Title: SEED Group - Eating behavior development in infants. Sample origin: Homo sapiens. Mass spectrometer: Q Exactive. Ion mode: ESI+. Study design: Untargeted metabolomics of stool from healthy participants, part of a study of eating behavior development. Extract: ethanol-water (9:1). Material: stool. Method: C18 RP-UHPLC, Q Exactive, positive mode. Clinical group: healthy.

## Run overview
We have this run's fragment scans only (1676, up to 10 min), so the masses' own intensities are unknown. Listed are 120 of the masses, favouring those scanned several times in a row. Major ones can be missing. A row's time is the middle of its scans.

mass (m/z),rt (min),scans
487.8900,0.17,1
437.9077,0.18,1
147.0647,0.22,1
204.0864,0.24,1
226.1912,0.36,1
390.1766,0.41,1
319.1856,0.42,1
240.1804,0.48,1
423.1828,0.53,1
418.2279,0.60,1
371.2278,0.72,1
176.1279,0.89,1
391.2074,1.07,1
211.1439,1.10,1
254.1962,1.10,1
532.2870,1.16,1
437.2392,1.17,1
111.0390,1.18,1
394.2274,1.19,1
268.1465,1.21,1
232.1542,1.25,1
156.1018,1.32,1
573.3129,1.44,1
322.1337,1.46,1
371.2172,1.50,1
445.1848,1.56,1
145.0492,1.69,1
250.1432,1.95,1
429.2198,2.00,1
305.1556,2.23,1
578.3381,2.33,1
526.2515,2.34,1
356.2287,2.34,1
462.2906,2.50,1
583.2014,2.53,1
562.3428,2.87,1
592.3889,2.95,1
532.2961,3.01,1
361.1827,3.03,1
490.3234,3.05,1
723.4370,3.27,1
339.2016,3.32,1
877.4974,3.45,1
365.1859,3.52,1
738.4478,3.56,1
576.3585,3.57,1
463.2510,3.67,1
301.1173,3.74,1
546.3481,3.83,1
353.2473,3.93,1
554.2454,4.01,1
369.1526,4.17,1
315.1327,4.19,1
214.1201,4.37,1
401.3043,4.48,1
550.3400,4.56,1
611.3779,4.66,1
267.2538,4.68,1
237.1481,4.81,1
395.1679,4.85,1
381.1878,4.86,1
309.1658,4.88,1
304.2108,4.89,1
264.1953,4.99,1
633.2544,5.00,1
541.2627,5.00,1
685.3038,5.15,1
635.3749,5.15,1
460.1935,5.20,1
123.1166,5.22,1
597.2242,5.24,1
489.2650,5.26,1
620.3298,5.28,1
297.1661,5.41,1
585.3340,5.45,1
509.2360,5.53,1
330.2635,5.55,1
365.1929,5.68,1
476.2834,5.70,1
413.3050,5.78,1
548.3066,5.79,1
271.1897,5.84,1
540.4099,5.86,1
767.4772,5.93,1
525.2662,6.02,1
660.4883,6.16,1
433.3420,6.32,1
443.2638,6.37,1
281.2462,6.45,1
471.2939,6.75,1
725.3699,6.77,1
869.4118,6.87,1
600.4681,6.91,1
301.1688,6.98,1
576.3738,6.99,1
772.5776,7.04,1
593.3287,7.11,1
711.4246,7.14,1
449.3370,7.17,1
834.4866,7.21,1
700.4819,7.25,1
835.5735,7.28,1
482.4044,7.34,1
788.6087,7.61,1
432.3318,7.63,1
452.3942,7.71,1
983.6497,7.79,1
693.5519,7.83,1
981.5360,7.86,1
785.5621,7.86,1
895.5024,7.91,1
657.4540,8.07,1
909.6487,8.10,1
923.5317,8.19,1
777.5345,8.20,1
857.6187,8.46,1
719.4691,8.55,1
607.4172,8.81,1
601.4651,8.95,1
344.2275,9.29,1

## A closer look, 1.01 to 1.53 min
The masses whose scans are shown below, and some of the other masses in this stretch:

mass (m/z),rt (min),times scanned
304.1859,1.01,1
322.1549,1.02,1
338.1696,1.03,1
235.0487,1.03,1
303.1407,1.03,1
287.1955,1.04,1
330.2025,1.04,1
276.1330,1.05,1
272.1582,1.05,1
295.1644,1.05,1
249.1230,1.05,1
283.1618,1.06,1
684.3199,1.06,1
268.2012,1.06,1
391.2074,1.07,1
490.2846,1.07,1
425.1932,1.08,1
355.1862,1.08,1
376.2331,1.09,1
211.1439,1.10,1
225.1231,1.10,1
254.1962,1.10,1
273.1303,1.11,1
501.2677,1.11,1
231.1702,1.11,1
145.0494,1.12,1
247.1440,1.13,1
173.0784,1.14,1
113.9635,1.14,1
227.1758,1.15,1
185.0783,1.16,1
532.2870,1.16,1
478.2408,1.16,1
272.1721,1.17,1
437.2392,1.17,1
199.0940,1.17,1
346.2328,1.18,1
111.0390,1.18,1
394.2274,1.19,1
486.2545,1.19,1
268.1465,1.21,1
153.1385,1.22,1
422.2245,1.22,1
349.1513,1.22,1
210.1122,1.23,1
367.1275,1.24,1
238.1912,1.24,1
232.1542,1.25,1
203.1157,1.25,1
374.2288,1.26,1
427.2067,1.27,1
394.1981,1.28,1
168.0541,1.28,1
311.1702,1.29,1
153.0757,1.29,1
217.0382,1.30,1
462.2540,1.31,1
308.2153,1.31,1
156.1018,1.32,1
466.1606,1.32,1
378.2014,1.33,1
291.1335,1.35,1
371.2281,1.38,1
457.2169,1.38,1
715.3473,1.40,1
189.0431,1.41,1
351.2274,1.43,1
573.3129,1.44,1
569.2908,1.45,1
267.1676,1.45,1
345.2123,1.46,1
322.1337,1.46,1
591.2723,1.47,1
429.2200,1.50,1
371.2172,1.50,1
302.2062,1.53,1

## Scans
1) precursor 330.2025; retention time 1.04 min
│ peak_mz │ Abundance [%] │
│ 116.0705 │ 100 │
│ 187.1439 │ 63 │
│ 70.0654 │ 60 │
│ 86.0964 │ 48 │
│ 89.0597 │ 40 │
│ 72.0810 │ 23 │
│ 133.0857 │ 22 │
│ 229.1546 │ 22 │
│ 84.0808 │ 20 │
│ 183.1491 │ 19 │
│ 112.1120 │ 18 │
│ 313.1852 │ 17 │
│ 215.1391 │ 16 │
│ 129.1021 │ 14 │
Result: Ion C15H28N3O5+, likely [M+H]+ of C15H27N3O5; structure open.
Peak assignments: 70.0654 C4H8N+; 72.0810 C4H10N+; 84.0808 C5H10N+; 86.0964 C5H12N+; 89.0597 C4H9O2+; 112.1120 C7H14N+; 116.0705 C5H10NO2+; 129.1021 C6H13N2O+; 183.1491 C10H19N2O+; 187.1439 C9H19N2O2+; 215.1391 C10H19N2O3+; 229.1546 C11H21N2O3+

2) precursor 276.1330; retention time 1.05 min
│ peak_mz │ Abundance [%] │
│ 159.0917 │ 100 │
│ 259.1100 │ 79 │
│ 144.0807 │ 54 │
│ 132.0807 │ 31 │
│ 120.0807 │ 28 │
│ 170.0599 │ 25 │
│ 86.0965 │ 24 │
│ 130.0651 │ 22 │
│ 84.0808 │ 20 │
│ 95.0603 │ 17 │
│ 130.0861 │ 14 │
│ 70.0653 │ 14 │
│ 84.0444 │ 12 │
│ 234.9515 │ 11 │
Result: Tentatively tryptophylalanine, CC(NC(=O)C(N)Cc1c[nH]c2ccccc12)C(=O)O or a related isomer (C14H17N3O3, [M+H]+). Likely class: Carboxylic acids and derivatives.
Peak assignments: 70.0653 C4H8N+; 84.0444 C4H6NO+; 84.0808 C5H10N+; 86.0965 C5H12N+; 95.0603 C5H7N2+; 120.0807 C8H10N+; 130.0651 C9H8N+; 130.0861 C6H12NO2+; 132.0807 C9H10N+; 144.0807 C10H10N+; 159.0917 C10H11N2+; 170.0599 C11H8NO+

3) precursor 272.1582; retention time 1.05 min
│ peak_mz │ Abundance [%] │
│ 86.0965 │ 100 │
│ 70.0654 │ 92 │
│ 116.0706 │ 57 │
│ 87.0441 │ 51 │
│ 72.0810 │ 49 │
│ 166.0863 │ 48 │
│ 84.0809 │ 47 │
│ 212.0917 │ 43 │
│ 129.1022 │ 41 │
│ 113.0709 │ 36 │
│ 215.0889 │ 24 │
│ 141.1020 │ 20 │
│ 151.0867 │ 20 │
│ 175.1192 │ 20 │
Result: Low-mass fragments fit 129.1022 C6H13N2O+, 116.0706 C5H10NO2+, 87.0441 C4H7O2+, 86.0965 C5H12N+, 84.0809 C5H10N+, 72.0810 C4H10N+, 70.0654 C4H8N+. Often a marker: 86.0965 (leucine or isoleucine immonium), 84.0809 (lysine or pipecolate immonium), 70.0654 (proline immonium); isomers are possible.

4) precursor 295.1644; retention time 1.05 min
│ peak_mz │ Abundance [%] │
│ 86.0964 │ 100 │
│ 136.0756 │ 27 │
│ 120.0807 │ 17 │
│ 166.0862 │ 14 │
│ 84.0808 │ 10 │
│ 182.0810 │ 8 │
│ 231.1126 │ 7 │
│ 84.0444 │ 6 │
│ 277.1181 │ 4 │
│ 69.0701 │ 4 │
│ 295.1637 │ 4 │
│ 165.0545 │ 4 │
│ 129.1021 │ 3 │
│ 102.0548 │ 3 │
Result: Tentatively H-Leu-Tyr-OH, CC(C)CC(N)C(=O)NC(Cc1ccc(O)cc1)C(=O)O or a related isomer (C15H22N2O4, [M+H]+). Likely class: Carboxylic acids and derivatives.
Peak assignments: 69.0701 C5H9+; 84.0444 C4H6NO+; 84.0808 C5H10N+; 86.0964 C5H12N+; 120.0807 C8H10N+; 136.0756 C8H10NO+; 166.0862 C9H12NO2+; 182.0810 C9H12NO3+; 231.1126 C13H15N2O2+; 295.1637 C15H23N2O4+ (precursor)

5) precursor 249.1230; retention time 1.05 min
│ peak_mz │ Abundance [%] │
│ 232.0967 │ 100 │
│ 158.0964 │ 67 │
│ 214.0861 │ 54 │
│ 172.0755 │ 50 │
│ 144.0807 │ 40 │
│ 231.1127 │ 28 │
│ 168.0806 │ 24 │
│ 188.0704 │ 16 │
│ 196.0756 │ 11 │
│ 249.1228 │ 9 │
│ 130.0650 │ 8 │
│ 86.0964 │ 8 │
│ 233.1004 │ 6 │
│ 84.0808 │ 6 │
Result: Ion C13H17N2O3+, likely [M+H]+ of C13H16N2O3; structure open.
Possible structures for C13H16N2O3 [M+H]+ (probability): 2-amino-3-[2-(2-hydroxyethyl)-1H-indol-3-yl]propanoic acid, NC(Cc1c(CCO)[nH]c2ccccc12)C(=O)O (19%); NC(CC12OCCC1Nc1ccccc12)C(=O)O (3%); NC(CC12CCOC1Nc1ccccc12)C(=O)O (3%); none of these (75%)
Peak assignments: 84.0808 C5H10N+; 86.0964 C5H12N+; 130.0650 C9H8N+; 144.0807 C10H10N+; 158.0964 C11H12N+ (C2H5NO3 lost); 168.0806 C12H10N+; 172.0755 C11H10NO+ (C2H7NO2 lost); 188.0704 C11H10NO2+ (C2H7NO lost); 196.0756 C13H10NO+ (2 H2O + NH3 lost); 214.0861 C13H12NO2+ (H2O + NH3 lost); 231.1127 C13H15N2O2+ (H2O lost); 232.0967 C13H14NO3+ (NH3 lost); 249.1228 C13H17N2O3+ (precursor)

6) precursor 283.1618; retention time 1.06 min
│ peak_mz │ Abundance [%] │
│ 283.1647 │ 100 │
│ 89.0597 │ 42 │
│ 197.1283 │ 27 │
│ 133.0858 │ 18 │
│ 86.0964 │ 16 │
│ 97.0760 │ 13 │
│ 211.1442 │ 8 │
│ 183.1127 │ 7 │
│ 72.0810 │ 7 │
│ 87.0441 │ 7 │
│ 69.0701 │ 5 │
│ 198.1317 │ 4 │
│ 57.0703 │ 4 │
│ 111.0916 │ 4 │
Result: Low-mass fragments fit 111.0916 C6H11N2+, 97.0760 C5H9N2+, 89.0597 C4H9O2+, 87.0441 C4H7O2+, 86.0964 C5H12N+, 72.0810 C4H10N+, 69.0701 C5H9+, 57.0703 C4H9+. Often a marker: 89.0597 (polyethylene glycol unit), 86.0964 (leucine or isoleucine immonium); isomers are possible.

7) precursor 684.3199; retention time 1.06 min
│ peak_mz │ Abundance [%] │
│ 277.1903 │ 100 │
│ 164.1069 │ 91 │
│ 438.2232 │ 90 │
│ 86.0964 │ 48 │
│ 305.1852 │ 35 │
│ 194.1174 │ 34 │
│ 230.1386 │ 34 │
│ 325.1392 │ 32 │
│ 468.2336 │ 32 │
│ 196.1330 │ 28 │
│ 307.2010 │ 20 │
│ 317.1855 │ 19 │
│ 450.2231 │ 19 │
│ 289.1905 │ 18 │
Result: Low-mass fragments fit 164.1069 C10H14NO+, 86.0964 C5H12N+. Often a marker: 86.0964 (leucine or isoleucine immonium); isomers are possible.

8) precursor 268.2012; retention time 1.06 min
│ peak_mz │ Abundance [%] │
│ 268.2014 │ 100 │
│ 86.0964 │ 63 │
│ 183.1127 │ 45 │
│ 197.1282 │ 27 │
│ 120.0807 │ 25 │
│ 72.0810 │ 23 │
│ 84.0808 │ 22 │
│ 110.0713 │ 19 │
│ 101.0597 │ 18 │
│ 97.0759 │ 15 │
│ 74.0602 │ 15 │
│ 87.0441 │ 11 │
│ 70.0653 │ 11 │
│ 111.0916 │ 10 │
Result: Ion C14H26N3O2+, likely [M+NH4]+ of C14H22N2O2; structure open. This scan alone may not settle the call.
Possible structures for C14H22N2O2 [M+NH4]+ (probability): CC(=O)NCCCCCNCc1ccccc1O (24%); none of these (76%)
Peak assignments: 70.0653 C4H8N+; 72.0810 C4H10N+; 74.0602 C3H8NO+; 84.0808 C5H10N+; 86.0964 C5H12N+; 87.0441 C4H7O2+; 97.0759 C5H9N2+; 101.0597 C5H9O2+; 110.0713 C5H8N3+; 111.0916 C6H11N2+; 120.0807 C8H10N+; 183.1127 C9H15N2O2+ (C5H11N lost); 197.1282 C10H17N2O2+ (C4H9N lost); 268.2014 C14H26N3O2+ (precursor)

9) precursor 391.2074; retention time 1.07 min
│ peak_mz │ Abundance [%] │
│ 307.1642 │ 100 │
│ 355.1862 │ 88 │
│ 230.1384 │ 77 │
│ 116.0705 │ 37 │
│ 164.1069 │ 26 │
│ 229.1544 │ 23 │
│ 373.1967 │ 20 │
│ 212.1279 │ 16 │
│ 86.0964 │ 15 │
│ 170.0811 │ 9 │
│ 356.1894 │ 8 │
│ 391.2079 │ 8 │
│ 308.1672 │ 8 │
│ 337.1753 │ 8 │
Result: Ion C17H31N2O8+, likely [M+H]+ of C17H30N2O8; structure open. Likely class: Carboxylic acids and derivatives.
Possible structures for C17H30N2O8 [M+H]+ (probability): CC(C)CC(NCC(=O)C(O)C(O)C(O)CO)C(=O)N1CCCC1C(=O)O (in silico) (15%); none of these (85%)
Peak assignments: 86.0964 C5H12N+; 116.0705 C5H10NO2+; 164.1069 C10H14NO+; 170.0811 C8H12NO3+; 212.1279 C11H18NO3+; 229.1544 C11H21N2O3+; 230.1384 C11H20NO4+; 307.1642 C16H23N2O4+; 337.1753 C17H25N2O5+ (3 H2O lost); 355.1862 C17H27N2O6+ (2 H2O lost); 373.1967 C17H29N2O7+ (H2O lost); 391.2079 C17H31N2O8+ (precursor)

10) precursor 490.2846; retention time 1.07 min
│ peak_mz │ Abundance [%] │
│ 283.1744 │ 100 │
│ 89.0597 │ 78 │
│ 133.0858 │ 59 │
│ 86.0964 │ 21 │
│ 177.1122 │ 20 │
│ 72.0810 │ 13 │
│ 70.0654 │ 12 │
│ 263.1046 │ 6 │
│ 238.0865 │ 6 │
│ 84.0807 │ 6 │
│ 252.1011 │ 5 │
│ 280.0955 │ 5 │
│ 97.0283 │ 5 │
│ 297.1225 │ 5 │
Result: Low-mass fragments fit 89.0597 C4H9O2+, 86.0964 C5H12N+, 84.0807 C5H10N+, 72.0810 C4H10N+, 70.0654 C4H8N+. Often a marker: 89.0597 (polyethylene glycol unit), 86.0964 (leucine or isoleucine immonium); isomers are possible.

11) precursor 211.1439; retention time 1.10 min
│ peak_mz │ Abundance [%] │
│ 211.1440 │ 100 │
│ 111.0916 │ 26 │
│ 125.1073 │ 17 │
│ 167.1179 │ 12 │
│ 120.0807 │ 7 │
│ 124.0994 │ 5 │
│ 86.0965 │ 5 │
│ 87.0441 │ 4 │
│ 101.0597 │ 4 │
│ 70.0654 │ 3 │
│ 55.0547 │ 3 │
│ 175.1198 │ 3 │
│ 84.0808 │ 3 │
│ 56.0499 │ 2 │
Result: The ion is C11H19N2O2+.
Peak assignments: 55.0547 C4H7+; 56.0499 C3H6N+; 70.0654 C4H8N+; 84.0808 C5H10N+; 86.0965 C5H12N+; 87.0441 C4H7O2+; 101.0597 C5H9O2+; 111.0916 C6H11N2+; 120.0807 C8H10N+ (C3H9NO2 lost); 125.1073 C7H13N2+ (C4H6O2 lost); 167.1179 C9H15N2O+ (C2H4O lost); 211.1440 C11H19N2O2+ (precursor)

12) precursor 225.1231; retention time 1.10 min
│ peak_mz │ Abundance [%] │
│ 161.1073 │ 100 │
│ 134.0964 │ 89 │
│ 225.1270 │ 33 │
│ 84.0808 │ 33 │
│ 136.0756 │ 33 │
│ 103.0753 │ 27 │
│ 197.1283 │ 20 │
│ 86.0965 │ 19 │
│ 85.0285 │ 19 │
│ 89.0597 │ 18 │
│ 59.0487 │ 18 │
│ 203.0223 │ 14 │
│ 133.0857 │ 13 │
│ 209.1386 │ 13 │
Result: Ion C11H17N2O3+, likely [M+H]+ of C11H16N2O3; structure open.
Peak assignments: 59.0487 C3H7O+; 84.0808 C5H10N+; 85.0285 C4H5O2+; 86.0965 C5H12N+; 103.0753 C5H11O2+; 134.0964 C9H12N+ (C2H5NO3 lost); 136.0756 C8H10NO+ (C3H7NO2 lost); 161.1073 C10H13N2+ (CH2O2 + H2O lost); 197.1283 C10H17N2O2+ (CO lost)

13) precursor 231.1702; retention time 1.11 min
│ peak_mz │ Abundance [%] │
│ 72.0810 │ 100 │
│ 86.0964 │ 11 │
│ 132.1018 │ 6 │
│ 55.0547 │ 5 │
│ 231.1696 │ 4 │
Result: The ion is C11H23N2O3+. Likely class: Carboxylic acids and derivatives.
Peak assignments: 55.0547 C4H7+; 72.0810 C4H10N+; 86.0964 C5H12N+; 132.1018 C6H14NO2+ (C5H9NO lost); 231.1696 C11H23N2O3+ (precursor)

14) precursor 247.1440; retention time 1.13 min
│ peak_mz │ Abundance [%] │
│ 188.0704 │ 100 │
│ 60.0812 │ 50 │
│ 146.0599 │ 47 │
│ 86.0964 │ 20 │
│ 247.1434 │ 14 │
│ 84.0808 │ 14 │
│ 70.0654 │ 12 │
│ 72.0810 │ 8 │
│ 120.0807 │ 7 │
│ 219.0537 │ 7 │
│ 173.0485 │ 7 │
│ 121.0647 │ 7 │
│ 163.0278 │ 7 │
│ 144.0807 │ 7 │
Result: C14H18N2O2, [M+H]+: Hypaphorine or an isomer (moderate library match). C[N+](C)(C)C(Cc1c[nH]c2ccccc12)C(=O)[O-].
Peak assignments: 60.0812 C3H10N+; 144.0807 C10H10N+; 146.0599 C9H8NO+; 188.0704 C11H10NO2+ (C3H9N lost); 247.1434 C14H19N2O2+ (precursor)

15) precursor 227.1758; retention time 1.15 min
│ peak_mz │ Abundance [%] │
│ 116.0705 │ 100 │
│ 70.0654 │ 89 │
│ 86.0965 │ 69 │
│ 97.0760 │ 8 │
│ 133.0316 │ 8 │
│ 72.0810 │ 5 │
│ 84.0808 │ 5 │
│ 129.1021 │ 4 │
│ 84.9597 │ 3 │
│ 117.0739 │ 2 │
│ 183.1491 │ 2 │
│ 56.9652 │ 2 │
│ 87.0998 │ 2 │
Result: The ion is C12H23N2O2+. Likely class: Carboxylic acids and derivatives.
Peak assignments: 70.0654 C4H8N+; 72.0810 C4H10N+; 84.0808 C5H10N+; 86.0965 C5H12N+; 97.0760 C5H9N2+; 116.0705 C5H10NO2+; 129.1021 C6H13N2O+ (C6H10O lost)

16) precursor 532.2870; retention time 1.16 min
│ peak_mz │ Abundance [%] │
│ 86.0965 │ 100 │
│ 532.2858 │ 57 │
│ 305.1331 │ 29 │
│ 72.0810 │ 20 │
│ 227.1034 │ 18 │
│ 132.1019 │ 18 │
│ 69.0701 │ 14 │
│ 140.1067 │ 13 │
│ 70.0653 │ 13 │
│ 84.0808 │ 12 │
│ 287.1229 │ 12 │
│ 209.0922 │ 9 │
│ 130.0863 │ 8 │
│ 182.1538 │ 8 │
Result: Low-mass fragments fit 132.1019 C6H14NO2+, 130.0863 C6H12NO2+, 86.0965 C5H12N+, 84.0808 C5H10N+, 72.0810 C4H10N+, 70.0653 C4H8N+, 69.0701 C5H9+. Often a marker: 86.0965 (leucine or isoleucine immonium); isomers are possible.

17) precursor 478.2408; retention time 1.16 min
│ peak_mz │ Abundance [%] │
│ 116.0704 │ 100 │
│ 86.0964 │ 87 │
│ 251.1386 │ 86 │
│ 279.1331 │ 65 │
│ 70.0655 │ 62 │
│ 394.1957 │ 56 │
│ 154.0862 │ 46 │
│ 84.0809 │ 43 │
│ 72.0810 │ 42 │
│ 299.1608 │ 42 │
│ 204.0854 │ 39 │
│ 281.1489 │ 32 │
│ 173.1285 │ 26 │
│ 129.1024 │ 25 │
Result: Ion C20H36N3O10+, likely [M+H]+ of C20H35N3O10; structure open. Likely class: Carboxylic acids and derivatives.
Possible structures for C20H35N3O10 [M+H]+ (probability): CC(C)C(NC(=O)C(NCC(=O)C(O)C(O)C(O)CO)C(C)O)C(=O)N1CCCC1C(=O)O (in silico) (9%); CC(C)C(NCC(=O)C(O)C(O)C(O)CO)C(=O)NC(C(=O)N1CCCC1C(=O)O)C(C)O (in silico) (3%); none of these (88%)
Peak assignments: 70.0655 C4H8N+; 72.0810 C4H10N+; 84.0809 C5H10N+; 86.0964 C5H12N+; 116.0704 C5H10NO2+; 129.1024 C6H13N2O+; 154.0862 C8H12NO2+; 173.1285 C8H17N2O2+; 251.1386 C13H19N2O3+; 281.1489 C14H21N2O4+; 299.1608 C14H23N2O5+; 394.1957 C19H28N3O6+

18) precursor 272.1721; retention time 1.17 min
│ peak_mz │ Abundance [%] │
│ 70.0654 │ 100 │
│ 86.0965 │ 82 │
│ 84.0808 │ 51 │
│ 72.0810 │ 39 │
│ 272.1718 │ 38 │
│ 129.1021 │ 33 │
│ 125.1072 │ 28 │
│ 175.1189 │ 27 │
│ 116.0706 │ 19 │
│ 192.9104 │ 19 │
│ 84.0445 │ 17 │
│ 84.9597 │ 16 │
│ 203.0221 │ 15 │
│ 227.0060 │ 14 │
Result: Tentative composition C11H22N5O3+. This ion alone may not settle the call.
Peak assignments: 70.0654 C4H8N+; 72.0810 C4H10N+; 84.0445 C4H6NO+; 84.0808 C5H10N+; 86.0965 C5H12N+; 116.0706 C5H10NO2+; 125.1072 C7H13N2+; 129.1021 C6H13N2O+; 175.1189 C6H15N4O2+ (C5H7NO lost); 272.1718 C11H22N5O3+ (precursor)

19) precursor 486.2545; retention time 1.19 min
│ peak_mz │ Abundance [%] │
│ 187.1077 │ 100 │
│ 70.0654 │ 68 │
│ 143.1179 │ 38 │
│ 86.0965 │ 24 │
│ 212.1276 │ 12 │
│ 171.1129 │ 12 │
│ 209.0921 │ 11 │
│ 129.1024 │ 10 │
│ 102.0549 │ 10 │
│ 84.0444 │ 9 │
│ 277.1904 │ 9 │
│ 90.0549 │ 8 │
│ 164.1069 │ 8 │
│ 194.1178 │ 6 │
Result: Ion C21H36N5O8+, likely [M+H]+ of C21H35N5O8; structure open.
Peak assignments: 70.0654 C4H8N+; 84.0444 C4H6NO+; 86.0965 C5H12N+; 90.0549 C3H8NO2+; 102.0549 C4H8NO2+; 129.1024 C6H13N2O+; 143.1179 C7H15N2O+; 164.1069 C10H14NO+; 171.1129 C8H15N2O2+; 187.1077 C8H15N2O3+; 194.1178 C11H16NO2+; 209.0921 C10H13N2O3+; 212.1276 C11H18NO3+; 277.1904 C16H25N2O2+

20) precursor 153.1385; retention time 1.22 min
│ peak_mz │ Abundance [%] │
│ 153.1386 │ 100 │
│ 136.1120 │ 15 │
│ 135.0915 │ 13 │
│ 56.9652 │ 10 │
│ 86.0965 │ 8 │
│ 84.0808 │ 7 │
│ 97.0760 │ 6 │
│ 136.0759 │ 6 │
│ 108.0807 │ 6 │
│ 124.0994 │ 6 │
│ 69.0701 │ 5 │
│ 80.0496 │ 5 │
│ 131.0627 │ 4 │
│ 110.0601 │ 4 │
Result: The ion is C9H17N2+.
Peak assignments: 69.0701 C5H9+ (C4H8N2 lost); 80.0496 C5H6N+ (C4H11N lost); 84.0808 C5H10N+ (C4H7N lost); 86.0965 C5H12N+ (C4H5N lost); 97.0760 C5H9N2+ (C4H8 lost); 108.0807 C7H10N+ (C2H7N lost); 136.1120 C9H14N+ (NH3 lost); 153.1386 C9H17N2+ (precursor)

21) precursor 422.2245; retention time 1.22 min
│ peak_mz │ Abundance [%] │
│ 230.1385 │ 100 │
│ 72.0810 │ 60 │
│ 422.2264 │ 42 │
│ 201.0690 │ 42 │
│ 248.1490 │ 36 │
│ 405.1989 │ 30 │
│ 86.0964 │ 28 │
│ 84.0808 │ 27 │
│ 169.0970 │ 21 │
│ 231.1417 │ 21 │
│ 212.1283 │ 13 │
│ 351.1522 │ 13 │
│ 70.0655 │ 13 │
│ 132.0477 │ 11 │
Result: Precursor loses NH3 to 405.1989. Low-mass fragments fit 169.0970 C8H13N2O2+, 86.0964 C5H12N+, 84.0808 C5H10N+, 72.0810 C4H10N+, 70.0655 C4H8N+. Often a marker: 86.0964 (leucine or isoleucine immonium), 84.0808 (lysine or pipecolate immonium); isomers are possible. Candidate ion formulas, none certain: C19H33N3NaO6+ 0.16.

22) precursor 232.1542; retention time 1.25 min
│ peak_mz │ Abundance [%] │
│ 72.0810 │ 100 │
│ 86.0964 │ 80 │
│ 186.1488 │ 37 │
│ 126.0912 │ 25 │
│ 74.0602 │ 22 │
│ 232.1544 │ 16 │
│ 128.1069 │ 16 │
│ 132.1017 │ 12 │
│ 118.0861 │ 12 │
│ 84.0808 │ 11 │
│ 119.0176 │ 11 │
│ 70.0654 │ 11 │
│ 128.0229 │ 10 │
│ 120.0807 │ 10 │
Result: The ion is C11H22NO4+.
Peak assignments: 70.0654 C4H8N+; 72.0810 C4H10N+; 74.0602 C3H8NO+; 84.0808 C5H10N+; 86.0964 C5H12N+; 118.0861 C5H12NO2+; 120.0807 C8H10N+; 126.0912 C7H12NO+; 128.1069 C7H14NO+; 132.1017 C6H14NO2+; 186.1488 C10H20NO2+ (CH2O2 lost); 232.1544 C11H22NO4+ (precursor)

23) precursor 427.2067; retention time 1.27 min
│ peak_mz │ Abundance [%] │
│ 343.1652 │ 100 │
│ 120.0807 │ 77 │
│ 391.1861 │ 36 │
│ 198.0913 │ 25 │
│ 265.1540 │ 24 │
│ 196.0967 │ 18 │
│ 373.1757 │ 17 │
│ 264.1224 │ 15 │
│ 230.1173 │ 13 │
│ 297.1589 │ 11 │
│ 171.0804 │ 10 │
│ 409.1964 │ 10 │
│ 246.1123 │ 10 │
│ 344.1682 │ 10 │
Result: Ion C20H31N2O8+, likely [M+H]+ of C20H30N2O8; structure open. Likely class: Carboxylic acids and derivatives.
Possible structures for C20H30N2O8 [M+H]+ (probability): CC(C)C(NC(=O)C(Cc1ccccc1)NCC(=O)C(O)C(O)C(O)CO)C(=O)O (in silico) (13%); none of these (87%)
Peak assignments: 120.0807 C8H10N+; 171.0804 C12H11O+; 196.0967 C10H14NO3+; 198.0913 C13H12NO+; 230.1173 C14H16NO2+; 246.1123 C14H16NO3+; 264.1224 C14H18NO4+; 265.1540 C14H21N2O3+; 297.1589 C18H21N2O2+; 343.1652 C19H23N2O4+; 373.1757 C20H25N2O5+ (3 H2O lost); 391.1861 C20H27N2O6+ (2 H2O lost); 409.1964 C20H29N2O7+ (H2O lost)

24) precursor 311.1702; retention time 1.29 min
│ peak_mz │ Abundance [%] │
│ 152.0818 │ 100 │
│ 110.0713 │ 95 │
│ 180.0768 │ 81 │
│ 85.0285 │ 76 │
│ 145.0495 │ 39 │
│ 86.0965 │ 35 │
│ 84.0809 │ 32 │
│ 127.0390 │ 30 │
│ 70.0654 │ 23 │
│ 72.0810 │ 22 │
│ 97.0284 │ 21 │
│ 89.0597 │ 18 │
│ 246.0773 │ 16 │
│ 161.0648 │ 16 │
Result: Low-mass fragments fit 152.0818 C7H10N3O+, 110.0713 C5H8N3+, 97.0284 C5H5O2+, 89.0597 C4H9O2+, 86.0965 C5H12N+, 85.0285 C4H5O2+, 84.0809 C5H10N+, 72.0810 C4H10N+, 70.0654 C4H8N+. Often a marker: 110.0713 (histidine immonium), 89.0597 (polyethylene glycol unit), 86.0965 (leucine or isoleucine immonium); isomers are possible. Candidate ion formulas, none certain: C14H23N4O4+ 0.15.

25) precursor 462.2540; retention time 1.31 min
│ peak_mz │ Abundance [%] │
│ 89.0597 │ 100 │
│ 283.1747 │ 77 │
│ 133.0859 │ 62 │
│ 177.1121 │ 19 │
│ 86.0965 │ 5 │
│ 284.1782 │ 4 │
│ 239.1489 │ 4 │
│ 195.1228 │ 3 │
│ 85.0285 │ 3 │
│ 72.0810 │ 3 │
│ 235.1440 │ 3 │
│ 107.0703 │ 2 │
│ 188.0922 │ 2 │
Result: Ion C18H40NO12+, likely [M+NH4]+ of C18H36O12; structure open. Likely class: Organooxygen compounds.
Possible structures for C18H36O12 [M+NH4]+ (probability): OCCOCCOCCOCCOCCOCCOC1OC(CO)C(O)C(O)C1O (in silico) (20%); none of these (80%)
Peak assignments: 89.0597 C4H9O2+; 177.1121 C8H17O4+; 283.1747 C12H27O7+

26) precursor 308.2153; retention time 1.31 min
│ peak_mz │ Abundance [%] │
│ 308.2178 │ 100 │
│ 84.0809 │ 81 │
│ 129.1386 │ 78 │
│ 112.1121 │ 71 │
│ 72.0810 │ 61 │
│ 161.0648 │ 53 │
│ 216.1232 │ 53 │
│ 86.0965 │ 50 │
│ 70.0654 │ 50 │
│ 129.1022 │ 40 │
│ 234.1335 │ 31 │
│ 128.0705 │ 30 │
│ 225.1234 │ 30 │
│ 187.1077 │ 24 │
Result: Low-mass fragments fit 129.1386 C7H17N2+, 112.1121 C7H14N+, 86.0965 C5H12N+, 84.0809 C5H10N+, 72.0810 C4H10N+, 70.0654 C4H8N+. Often a marker: 86.0965 (leucine or isoleucine immonium), 84.0809 (lysine or pipecolate immonium), 70.0654 (proline immonium); isomers are possible. Candidate ion formulas, none certain: C17H30N3S+ 0.24.

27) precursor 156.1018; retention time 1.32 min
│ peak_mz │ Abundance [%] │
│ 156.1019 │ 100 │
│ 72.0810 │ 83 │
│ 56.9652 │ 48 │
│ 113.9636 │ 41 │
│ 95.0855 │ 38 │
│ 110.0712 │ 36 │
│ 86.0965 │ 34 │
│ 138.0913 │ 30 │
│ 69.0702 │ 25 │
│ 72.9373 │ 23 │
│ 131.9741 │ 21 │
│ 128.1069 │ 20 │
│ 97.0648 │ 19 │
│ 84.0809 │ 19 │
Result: The ion is C8H14NO2+.
Peak assignments: 69.0702 C5H9+ (C3H5NO2 lost); 72.0810 C4H10N+ (C4H4O2 lost); 84.0809 C5H10N+ (C3H4O2 lost); 86.0965 C5H12N+ (C3H2O2 lost); 95.0855 C7H11+ (CH3NO2 lost); 97.0648 C6H9O+ (C2H5NO lost); 128.1069 C7H14NO+ (CO lost); 138.0913 C8H12NO+ (H2O lost); 156.1019 C8H14NO2+ (precursor)

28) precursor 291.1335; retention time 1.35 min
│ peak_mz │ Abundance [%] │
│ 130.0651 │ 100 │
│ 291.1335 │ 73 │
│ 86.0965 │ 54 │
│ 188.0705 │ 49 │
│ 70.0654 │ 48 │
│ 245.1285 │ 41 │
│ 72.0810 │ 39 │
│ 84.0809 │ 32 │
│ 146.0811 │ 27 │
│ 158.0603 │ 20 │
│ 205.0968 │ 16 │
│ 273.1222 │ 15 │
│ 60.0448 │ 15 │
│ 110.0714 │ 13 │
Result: Ion C15H19N2O4+, likely [M+H]+ of C15H18N2O4; structure open.
Peak assignments: 60.0448 C2H6NO+; 70.0654 C4H8N+; 72.0810 C4H10N+; 84.0809 C5H10N+; 86.0965 C5H12N+; 130.0651 C9H8N+; 146.0811 C6H12NO3+; 158.0603 C10H8NO+; 188.0705 C11H10NO2+; 205.0968 C11H13N2O2+ (C4H6O2 lost); 245.1285 C14H17N2O2+ (CH2O2 lost); 273.1222 C15H17N2O3+ (H2O lost); 291.1335 C15H19N2O4+ (precursor)

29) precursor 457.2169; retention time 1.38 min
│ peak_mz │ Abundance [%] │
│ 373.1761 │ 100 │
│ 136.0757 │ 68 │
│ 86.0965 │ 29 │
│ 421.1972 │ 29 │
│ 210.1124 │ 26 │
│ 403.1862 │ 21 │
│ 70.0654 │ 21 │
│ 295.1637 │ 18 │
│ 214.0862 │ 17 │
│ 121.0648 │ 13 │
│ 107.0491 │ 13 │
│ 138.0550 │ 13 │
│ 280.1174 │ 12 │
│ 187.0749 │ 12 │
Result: Ion C21H33N2O9+, likely [M+H]+ of C21H32N2O9; structure open. Likely class: Carboxylic acids and derivatives.
Peak assignments: 70.0654 C4H8N+; 86.0965 C5H12N+; 107.0491 C7H7O+; 121.0648 C8H9O+; 136.0757 C8H10NO+; 138.0550 C7H8NO2+; 187.0749 C12H11O2+; 210.1124 C11H16NO3+; 214.0862 C13H12NO2+; 280.1174 C14H18NO5+; 295.1637 C15H23N2O4+; 373.1761 C20H25N2O5+; 403.1862 C21H27N2O6+ (3 H2O lost); 421.1972 C21H29N2O7+ (2 H2O lost)

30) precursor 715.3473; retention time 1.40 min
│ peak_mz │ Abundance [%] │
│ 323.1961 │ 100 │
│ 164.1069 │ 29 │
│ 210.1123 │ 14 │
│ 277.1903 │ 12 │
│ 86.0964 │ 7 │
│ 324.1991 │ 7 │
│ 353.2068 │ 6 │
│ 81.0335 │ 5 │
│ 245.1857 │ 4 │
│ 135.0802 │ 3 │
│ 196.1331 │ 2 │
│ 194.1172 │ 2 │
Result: Low-mass fragments fit 164.1069 C10H14NO+, 86.0964 C5H12N+, 81.0335 C5H5O+.

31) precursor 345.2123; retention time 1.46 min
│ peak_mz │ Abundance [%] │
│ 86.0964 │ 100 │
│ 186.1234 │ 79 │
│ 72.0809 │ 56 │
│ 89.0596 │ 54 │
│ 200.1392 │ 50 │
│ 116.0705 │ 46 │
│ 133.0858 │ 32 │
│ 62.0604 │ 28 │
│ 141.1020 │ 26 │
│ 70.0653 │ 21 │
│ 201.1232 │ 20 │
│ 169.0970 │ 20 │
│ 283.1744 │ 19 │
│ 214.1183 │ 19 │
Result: Ion C15H29N4O5+, likely [M+H]+ of C15H28N4O5; structure open.
Peak assignments: 62.0604 C2H8NO+; 70.0653 C4H8N+; 72.0809 C4H10N+; 86.0964 C5H12N+; 89.0596 C4H9O2+; 116.0705 C5H10NO2+; 141.1020 C7H13N2O+; 169.0970 C8H13N2O2+; 186.1234 C8H16N3O2+; 200.1392 C9H18N3O2+; 201.1232 C9H17N2O3+; 214.1183 C9H16N3O3+

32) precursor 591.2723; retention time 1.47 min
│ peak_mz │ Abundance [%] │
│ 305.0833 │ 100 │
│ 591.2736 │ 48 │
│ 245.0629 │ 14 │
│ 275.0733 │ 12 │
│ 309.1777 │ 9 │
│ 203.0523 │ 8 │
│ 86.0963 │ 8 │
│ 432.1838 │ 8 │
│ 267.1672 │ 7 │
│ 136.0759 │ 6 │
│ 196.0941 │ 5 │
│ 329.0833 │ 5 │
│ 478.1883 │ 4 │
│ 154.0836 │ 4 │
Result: Tentative composition C24H44N2NaO13+.

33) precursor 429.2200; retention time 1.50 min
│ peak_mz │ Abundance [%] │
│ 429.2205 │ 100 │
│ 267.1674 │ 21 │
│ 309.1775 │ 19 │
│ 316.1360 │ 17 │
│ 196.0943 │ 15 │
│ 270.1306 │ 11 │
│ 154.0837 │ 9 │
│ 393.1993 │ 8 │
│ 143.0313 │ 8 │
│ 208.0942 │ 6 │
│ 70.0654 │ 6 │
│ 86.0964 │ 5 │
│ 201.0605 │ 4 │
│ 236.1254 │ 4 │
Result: Ion C18H34N2NaO8+, likely [M+Na]+ of C18H34N2O8; structure open.
Peak assignments: 70.0654 C4H8N+; 86.0964 C5H12N+; 143.0313 C4H8NaO4+; 154.0837 C6H13NNaO2+; 196.0943 C8H15NNaO3+; 201.0605 C5H13O8+; 208.0942 C9H15NNaO3+; 236.1254 C11H19NNaO3+; 267.1674 C12H24N2NaO3+; 270.1306 C11H21NNaO5+; 309.1775 C14H26N2NaO4+; 316.1360 C12H23NNaO7+; 429.2205 C18H34N2NaO8+ (precursor)

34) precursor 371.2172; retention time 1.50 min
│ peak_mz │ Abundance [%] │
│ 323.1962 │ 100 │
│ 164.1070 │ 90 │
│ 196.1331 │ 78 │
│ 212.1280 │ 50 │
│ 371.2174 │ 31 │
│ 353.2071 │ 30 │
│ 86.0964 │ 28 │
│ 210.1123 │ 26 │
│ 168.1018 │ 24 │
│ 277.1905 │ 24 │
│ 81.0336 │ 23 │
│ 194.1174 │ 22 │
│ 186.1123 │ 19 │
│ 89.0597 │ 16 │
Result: Tentative composition C18H31N2O6+.
Peak assignments: 81.0336 C5H5O+; 86.0964 C5H12N+; 89.0597 C4H9O2+; 164.1070 C10H14NO+; 168.1018 C9H14NO2+; 186.1123 C9H16NO3+; 194.1174 C11H16NO2+; 196.1331 C11H18NO2+; 210.1123 C11H16NO3+; 212.1280 C11H18NO3+; 277.1905 C16H25N2O2+ (C2H6O4 lost); 323.1962 C17H27N2O4+ (CH4O2 lost); 353.2071 C18H29N2O5+ (H2O lost); 371.2174 C18H31N2O6+ (precursor)

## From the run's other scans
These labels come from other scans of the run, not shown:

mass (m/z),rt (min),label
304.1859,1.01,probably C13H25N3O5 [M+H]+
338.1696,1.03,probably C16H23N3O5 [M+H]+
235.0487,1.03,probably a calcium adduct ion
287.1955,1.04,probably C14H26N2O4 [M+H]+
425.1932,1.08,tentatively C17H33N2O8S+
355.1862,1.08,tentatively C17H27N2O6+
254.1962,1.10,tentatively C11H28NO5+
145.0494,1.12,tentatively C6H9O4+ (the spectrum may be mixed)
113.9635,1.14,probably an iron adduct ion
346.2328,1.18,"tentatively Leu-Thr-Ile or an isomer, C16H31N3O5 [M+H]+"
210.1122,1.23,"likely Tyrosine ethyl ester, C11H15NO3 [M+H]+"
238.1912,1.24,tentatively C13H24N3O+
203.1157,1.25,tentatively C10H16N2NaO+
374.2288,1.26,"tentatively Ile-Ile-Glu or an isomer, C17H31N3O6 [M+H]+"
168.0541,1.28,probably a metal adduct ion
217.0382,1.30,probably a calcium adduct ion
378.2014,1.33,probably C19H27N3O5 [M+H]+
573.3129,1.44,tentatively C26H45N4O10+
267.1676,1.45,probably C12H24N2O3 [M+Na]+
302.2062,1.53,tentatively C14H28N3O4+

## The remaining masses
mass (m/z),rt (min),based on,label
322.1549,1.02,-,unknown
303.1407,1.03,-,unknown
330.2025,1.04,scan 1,probably C15H27N3O5 [M+H]+
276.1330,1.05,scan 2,"tentatively tryptophylalanine or an isomer, C14H17N3O3 [M+H]+"
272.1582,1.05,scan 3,unknown
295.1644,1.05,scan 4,"tentatively H-Leu-Tyr-OH or an isomer, C15H22N2O4 [M+H]+"
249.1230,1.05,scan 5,probably C13H16N2O3 [M+H]+
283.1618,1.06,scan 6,unknown
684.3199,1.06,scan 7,unknown
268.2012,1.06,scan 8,probably C14H22N2O2 [M+NH4]+
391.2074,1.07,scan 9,probably C17H30N2O8 [M+H]+
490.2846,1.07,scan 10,unknown
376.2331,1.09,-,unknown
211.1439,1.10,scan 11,C11H19N2O2+
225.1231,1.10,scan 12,probably C11H16N2O3 [M+H]+
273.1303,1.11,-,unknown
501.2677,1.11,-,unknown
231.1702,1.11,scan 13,C11H23N2O3+
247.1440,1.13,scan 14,"tentatively Hypaphorine or an isomer, C14H18N2O2 [M+H]+"
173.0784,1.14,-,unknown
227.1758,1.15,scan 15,C12H23N2O2+
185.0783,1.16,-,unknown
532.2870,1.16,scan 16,unknown
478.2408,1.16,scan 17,probably C20H35N3O10 [M+H]+
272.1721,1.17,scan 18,tentatively C11H22N5O3+
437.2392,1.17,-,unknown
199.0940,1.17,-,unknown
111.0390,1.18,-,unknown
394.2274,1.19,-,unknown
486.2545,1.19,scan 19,probably C21H35N5O8 [M+H]+
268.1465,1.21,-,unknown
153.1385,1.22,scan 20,C9H17N2+
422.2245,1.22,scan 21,unknown
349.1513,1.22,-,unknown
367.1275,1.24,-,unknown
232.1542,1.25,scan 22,C11H22NO4+
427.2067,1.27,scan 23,probably C20H30N2O8 [M+H]+
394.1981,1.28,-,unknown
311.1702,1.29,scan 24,unknown
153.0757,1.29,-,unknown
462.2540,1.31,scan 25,probably C18H36O12 [M+NH4]+
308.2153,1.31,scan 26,unknown
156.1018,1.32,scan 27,C8H14NO2+
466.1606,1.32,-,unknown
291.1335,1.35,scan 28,probably C15H18N2O4 [M+H]+
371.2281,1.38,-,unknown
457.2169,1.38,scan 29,probably C21H32N2O9 [M+H]+
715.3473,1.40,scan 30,unknown
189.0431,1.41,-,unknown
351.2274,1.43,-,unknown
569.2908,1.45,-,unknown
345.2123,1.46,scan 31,probably C15H28N4O5 [M+H]+
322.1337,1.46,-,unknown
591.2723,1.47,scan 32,tentatively C24H44N2NaO13+
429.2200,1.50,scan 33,probably C18H34N2O8 [M+Na]+
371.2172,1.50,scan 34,tentatively C18H31N2O6+